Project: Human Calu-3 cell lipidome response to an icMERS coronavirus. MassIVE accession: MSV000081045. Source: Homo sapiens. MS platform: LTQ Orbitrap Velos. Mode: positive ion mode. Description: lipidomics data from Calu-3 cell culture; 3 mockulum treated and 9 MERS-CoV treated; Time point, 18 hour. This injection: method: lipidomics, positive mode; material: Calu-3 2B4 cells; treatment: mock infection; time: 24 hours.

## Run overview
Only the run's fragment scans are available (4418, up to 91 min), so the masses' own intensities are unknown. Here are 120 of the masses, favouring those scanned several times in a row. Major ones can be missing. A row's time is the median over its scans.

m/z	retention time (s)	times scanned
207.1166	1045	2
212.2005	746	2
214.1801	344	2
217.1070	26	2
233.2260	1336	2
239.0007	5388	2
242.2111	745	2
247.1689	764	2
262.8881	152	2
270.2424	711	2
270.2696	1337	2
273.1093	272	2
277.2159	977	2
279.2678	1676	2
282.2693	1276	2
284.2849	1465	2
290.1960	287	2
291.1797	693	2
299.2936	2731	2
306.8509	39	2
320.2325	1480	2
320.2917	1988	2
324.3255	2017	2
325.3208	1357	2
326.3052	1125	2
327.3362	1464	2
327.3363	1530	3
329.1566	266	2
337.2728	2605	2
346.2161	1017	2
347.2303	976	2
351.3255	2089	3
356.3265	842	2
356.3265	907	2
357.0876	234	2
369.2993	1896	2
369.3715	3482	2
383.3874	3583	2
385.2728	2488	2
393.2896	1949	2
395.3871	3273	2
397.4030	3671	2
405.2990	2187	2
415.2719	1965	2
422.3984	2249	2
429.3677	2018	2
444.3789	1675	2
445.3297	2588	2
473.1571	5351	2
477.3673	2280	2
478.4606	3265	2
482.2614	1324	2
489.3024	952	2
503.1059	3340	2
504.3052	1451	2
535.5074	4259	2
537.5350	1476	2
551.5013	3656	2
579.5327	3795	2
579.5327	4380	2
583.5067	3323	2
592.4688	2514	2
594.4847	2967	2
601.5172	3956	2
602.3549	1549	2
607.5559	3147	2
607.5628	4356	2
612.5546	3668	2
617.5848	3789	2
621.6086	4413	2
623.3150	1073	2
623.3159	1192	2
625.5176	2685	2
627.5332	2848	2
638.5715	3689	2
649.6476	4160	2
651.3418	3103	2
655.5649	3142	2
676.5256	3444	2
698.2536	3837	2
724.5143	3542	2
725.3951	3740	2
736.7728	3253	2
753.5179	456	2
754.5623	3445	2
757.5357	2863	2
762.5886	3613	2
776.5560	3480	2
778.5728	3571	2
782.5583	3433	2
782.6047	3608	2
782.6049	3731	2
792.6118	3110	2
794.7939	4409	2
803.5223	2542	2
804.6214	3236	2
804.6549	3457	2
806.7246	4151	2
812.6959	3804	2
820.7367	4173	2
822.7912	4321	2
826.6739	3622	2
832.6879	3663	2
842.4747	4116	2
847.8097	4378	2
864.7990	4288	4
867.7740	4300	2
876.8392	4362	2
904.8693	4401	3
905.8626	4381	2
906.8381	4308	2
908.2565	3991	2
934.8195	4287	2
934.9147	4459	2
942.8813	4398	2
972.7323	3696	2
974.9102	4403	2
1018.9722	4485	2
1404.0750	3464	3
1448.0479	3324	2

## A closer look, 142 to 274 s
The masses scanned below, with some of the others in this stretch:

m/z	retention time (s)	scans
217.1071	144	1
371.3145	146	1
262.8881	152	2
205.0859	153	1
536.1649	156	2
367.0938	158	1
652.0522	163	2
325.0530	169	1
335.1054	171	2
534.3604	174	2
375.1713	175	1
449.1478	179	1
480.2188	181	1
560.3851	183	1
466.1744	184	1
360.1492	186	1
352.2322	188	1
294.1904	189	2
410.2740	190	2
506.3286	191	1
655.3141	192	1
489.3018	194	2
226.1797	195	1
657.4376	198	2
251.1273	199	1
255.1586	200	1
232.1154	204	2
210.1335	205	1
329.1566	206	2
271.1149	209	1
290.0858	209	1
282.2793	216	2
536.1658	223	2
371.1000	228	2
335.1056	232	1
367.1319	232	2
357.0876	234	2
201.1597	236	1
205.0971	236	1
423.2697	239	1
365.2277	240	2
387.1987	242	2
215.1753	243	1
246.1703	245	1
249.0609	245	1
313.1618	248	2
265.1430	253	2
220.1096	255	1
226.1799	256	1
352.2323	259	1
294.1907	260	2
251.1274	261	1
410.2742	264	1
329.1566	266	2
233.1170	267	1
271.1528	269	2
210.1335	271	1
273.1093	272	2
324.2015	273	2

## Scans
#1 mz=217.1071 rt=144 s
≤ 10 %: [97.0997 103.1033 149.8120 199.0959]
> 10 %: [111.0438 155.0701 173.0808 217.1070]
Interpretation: Assigned ions: 199.0959 C10H15O4+, 173.0808 C8H13O4+, 155.0701 C8H11O3+, 111.0438 C6H7O2+. C10H17O5+ fits the precursor's mass; [M+H]+ of C10H16O5. Structure not assigned.

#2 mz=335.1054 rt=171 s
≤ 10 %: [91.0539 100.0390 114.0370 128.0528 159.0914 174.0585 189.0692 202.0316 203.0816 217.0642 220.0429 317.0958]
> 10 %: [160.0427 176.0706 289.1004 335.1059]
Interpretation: Assigned ions: 289.1004 C15H17N2O2S+, 176.0706 C10H10NO2+, 160.0427 C6H10NO2S+. Formula C16H18N2O4S, ion [M+H]+. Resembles Penicillin G (CC1(C)SC2C(N=C(O)Cc3ccccc3)C(=O)N2C1C(=O)O) but not peak for peak; possibly an isomer. Compound class: Organic acids and derivatives / Carboxylic acids and derivatives.

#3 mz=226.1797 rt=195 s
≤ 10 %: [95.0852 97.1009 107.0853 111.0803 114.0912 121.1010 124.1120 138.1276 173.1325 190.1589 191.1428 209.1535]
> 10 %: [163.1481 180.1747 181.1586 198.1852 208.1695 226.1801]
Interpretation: The ion is C13H24NO2+.

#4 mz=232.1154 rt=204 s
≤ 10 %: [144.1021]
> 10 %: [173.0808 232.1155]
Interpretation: Tentatively bis-tris, OCCN(CCO)C(CO)(CO)CO (C8H19NO5, [M+Na]+). Class: Organonitrogen compounds. Another ion of the same compound would help confirm this.

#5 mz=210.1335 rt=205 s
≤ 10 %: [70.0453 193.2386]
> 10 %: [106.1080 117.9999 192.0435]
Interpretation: Comes out with scan 4, and together they fit one molecule, C8H19NO5, as [M+Na]+ there and [M+H]+ here. That would make the ion C8H20NO5+.

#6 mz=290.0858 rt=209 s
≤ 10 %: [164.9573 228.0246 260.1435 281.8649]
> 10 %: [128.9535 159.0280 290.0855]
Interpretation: Ion formula probably C10H13N5NaO4+. Another ion of the same compound would help confirm this.

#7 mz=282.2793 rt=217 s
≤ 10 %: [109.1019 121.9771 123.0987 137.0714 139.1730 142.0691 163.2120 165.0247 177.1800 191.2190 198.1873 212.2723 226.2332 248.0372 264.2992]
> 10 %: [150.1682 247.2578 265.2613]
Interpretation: The ion is C18H36NO+. This scan alone may not settle the call. Much of the strong signal is not assigned to this ion.

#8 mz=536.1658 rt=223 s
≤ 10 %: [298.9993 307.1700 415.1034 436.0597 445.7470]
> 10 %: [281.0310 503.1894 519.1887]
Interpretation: Reads as siloxane background ion. This scan alone may not settle the call.

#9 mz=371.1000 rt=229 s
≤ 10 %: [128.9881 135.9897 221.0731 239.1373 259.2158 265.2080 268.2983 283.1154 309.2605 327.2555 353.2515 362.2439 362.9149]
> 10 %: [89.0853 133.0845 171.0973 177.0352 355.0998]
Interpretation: Reads as siloxane background ion. This scan alone may not settle the call.

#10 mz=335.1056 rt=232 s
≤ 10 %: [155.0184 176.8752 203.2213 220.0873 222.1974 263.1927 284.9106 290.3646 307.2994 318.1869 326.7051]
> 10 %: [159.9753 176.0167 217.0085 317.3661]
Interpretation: The ion is C16H19N2O4S+. This scan alone may not settle the call. Much of the strong signal is not assigned to this ion.

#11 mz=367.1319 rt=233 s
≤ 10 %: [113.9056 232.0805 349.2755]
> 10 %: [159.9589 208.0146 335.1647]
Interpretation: The ion is C17H23N2O5S+. This scan alone may not settle the call.

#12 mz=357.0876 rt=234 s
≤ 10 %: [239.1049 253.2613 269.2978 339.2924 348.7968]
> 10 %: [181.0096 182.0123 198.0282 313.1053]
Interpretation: [M+Na]+ of C16H18N2O4S; probably Penicillin G, CC1(C)SC2C(NC(=O)Cc3ccccc3)C(=O)N2C1C(=O)O or a near isomer. Class: Peptidomimetics. This scan alone may not settle the call.

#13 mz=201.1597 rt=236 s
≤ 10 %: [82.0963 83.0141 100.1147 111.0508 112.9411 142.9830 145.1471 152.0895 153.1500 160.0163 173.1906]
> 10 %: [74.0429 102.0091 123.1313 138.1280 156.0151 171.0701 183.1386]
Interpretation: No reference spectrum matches. No confident formula. Low-mass fragments fit 138.1280 C9H16N+.

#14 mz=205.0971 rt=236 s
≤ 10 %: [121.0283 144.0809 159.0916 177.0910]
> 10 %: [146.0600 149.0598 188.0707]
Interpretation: Assigned product ions: 188.0707 C11H10NO2+, 159.0916 C10H11N2+, 146.0600 C9H8NO+. [M+H]+, C11H12N2O2, NC(Cc1c[nH]c2ccccc12)C(=O)O, Tryptophan [level 2] The spectrum does not separate it from O=C(O)CNCc1c[nH]c2ccccc12. Belongs to Indoles and derivatives.

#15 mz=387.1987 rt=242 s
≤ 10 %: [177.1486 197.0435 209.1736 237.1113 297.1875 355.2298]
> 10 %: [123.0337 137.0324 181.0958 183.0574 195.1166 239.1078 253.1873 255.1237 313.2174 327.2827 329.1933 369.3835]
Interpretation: Ion formula probably C17H32NaO8+. This scan alone may not settle the call. Much of the strong signal is not assigned to this ion.

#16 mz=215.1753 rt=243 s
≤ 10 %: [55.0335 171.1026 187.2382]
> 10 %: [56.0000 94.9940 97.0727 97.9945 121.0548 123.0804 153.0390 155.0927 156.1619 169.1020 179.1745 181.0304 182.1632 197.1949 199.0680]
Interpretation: The ion is C11H23N2O2+. This scan alone may not settle the call. Much of the strong signal is not assigned to this ion.

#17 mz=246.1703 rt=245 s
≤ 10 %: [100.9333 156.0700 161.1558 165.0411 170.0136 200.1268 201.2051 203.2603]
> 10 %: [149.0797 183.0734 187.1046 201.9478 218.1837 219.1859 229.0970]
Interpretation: Ion formula probably C12H24NO4+. This scan alone may not settle the call. Much of the strong signal is not assigned to this ion.

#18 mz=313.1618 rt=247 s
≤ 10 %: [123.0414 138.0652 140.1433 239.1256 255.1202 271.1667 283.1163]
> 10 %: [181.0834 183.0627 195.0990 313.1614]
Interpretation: Ion C14H26NaO6+, likely [M+Na]+ of C14H26O6; structure open.

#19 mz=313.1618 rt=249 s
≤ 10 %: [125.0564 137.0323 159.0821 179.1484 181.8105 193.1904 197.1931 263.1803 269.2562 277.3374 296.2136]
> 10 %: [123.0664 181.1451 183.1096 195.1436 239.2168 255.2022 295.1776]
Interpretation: Ion formula probably C14H26NaO6+. This scan alone may not settle the call. Much of the strong signal is not assigned to this ion.

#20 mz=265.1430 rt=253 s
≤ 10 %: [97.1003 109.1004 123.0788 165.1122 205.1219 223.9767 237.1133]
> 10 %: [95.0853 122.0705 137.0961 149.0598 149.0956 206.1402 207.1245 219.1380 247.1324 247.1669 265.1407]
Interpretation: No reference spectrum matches. Formula candidates: C15H21O4+, score 0.92. If C15H21O4+: fragment formulas: 247.1324 C15H19O3+, 219.1380 C14H19O2+, 149.0598 C9H9O2+, 137.0961 C9H13O+. Losses from the precursor: H2O to 247.1324, CH2O2 to 219.1380.

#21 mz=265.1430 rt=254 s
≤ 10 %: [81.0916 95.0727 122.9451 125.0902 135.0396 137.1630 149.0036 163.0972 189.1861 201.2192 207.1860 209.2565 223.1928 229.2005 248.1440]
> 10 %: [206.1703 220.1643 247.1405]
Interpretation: Ion formula probably C15H21O4+. Much of the strong signal is not assigned to this ion.

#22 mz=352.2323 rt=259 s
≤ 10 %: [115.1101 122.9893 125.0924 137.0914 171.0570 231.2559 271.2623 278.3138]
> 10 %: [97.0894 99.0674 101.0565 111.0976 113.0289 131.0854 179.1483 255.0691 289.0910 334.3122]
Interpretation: The ion is C16H34NO7+. This scan alone may not settle the call. Much of the strong signal is not assigned to this ion.

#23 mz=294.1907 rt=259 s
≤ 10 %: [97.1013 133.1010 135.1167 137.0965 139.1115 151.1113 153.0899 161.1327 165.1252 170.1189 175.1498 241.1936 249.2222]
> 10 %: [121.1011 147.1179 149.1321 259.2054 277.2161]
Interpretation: Ion formula probably C13H28NO6+. Another ion of the same compound would help confirm this.

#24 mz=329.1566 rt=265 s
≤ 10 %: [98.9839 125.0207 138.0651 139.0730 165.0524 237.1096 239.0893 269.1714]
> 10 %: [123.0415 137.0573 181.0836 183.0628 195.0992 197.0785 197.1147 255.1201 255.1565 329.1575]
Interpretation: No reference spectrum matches. Formula candidates: C14H26NaO7+, score 0.21. Losses from the precursor: C2H2O3 to 255.1565, C5H8O4 to 197.1147.

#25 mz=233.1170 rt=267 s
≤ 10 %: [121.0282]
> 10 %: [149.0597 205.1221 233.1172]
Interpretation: [M+H-H2O]+ of C14H18O4; a weak lead is 5-(4-ethoxyphenyl)-3-methyl-5-oxopentanoic acid, CCOc1ccc(C(=O)CC(C)CC(=O)O)cc1 or something close to it. Class: Organooxygen compounds.
Chance of each structure for C14H18O4 [M+H-H2O]+:
  5-(4-ethoxyphenyl)-3-methyl-5-oxopentanoic acid, CCOc1ccc(C(=O)CC(C)CC(=O)O)cc1 38%
  other 62%

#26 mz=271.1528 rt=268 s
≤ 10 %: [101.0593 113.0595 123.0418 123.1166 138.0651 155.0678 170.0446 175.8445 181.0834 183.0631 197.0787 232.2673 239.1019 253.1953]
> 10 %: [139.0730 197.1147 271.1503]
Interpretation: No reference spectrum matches. No confident formula. Low-mass fragments fit 123.1166 C9H15+, 113.0595 C6H9O2+.

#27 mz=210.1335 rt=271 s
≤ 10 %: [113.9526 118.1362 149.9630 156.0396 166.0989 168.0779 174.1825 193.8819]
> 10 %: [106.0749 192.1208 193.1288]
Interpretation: The ion is C8H20NO5+. This scan alone may not settle the call. Much of the strong signal is not assigned to this ion.

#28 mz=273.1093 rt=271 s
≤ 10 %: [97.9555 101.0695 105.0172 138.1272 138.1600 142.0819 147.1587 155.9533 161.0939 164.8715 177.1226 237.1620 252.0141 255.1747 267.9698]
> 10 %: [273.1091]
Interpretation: The ion is C14H18NaO4+. Another ion of the same compound would help confirm this.

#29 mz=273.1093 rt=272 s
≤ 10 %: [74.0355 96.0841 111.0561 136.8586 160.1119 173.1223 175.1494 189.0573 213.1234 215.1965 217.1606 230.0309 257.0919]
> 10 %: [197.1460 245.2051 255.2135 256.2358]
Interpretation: The ion is C14H18NaO4+. Another ion of the same compound would help confirm this. Much of the strong signal is not assigned to this ion.

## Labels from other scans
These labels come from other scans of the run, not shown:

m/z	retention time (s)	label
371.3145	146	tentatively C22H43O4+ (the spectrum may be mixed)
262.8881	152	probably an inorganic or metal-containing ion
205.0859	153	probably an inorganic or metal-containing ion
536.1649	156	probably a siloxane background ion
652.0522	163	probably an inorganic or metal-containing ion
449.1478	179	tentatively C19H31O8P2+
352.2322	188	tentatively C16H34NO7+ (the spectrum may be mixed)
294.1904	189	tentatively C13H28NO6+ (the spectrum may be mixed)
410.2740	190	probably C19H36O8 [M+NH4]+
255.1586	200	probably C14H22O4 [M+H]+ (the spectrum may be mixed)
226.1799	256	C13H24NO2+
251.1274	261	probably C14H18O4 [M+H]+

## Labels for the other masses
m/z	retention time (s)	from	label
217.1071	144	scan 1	probably C10H16O5 [M+H]+
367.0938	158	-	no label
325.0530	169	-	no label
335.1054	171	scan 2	tentatively Penicillin G or an isomer, C16H18N2O4S [M+H]+
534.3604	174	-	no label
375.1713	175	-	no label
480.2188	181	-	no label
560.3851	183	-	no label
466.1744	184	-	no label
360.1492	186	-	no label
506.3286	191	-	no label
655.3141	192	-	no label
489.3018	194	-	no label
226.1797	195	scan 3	C13H24NO2+
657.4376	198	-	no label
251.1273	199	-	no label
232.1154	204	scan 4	tentatively bis-tris, C8H19NO5 [M+Na]+, usually a lab contaminant
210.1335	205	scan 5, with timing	probably [M+H]+ of the molecule that gives 232.1154 (tentatively bis-tris), usually a lab contaminant
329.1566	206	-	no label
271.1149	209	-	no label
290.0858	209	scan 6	tentatively C10H13N5NaO4+
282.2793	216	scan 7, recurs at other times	probably C18H36NO+ (the spectrum may be mixed) (perhaps background, or a peak's tail)
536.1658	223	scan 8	probably a siloxane background ion
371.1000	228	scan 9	probably a siloxane background ion
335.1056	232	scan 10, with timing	probably [M+H]+ of the molecule that gives 357.0876 (likely Penicillin G or an isomer)
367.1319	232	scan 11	probably C17H23N2O5S+
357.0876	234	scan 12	likely Penicillin G or an isomer, C16H18N2O4S [M+Na]+
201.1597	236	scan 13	no label
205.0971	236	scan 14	putatively Tryptophan or an isomer, C11H12N2O2 [M+H]+
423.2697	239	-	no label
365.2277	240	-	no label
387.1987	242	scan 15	tentatively C17H32NaO8+ (the spectrum may be mixed)
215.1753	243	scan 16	probably C11H23N2O2+ (the spectrum may be mixed)
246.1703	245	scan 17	tentatively C12H24NO4+ (the spectrum may be mixed)
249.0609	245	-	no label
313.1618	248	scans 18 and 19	probably C14H26O6 [M+Na]+
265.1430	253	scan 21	tentatively C15H21O4+ (the spectrum may be mixed)
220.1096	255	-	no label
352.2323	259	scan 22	probably C16H34NO7+ (the spectrum may be mixed)
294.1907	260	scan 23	tentatively C13H28NO6+
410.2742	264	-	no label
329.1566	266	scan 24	no label
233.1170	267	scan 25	tentatively 5-(4-ethoxyphenyl)-3-methyl-5-oxopentanoic acid or an isomer, C14H18O4 [M+H-H2O]+
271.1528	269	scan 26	no label
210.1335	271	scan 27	probably C8H20NO5+ (the spectrum may be mixed)
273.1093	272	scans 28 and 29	probably C14H18NaO4+
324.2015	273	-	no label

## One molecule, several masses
- At 204 s, 2 masses probably come from one molecule, tentatively bis-tris (C8H19NO5), usually a lab contaminant: 232.1154 [M+Na]+ and 210.1335 [M+H]+.
- At 234 s, 2 masses probably come from one molecule, likely Penicillin G or an isomer (C16H18N2O4S): 357.0876 [M+Na]+ and 335.1056 [M+H]+.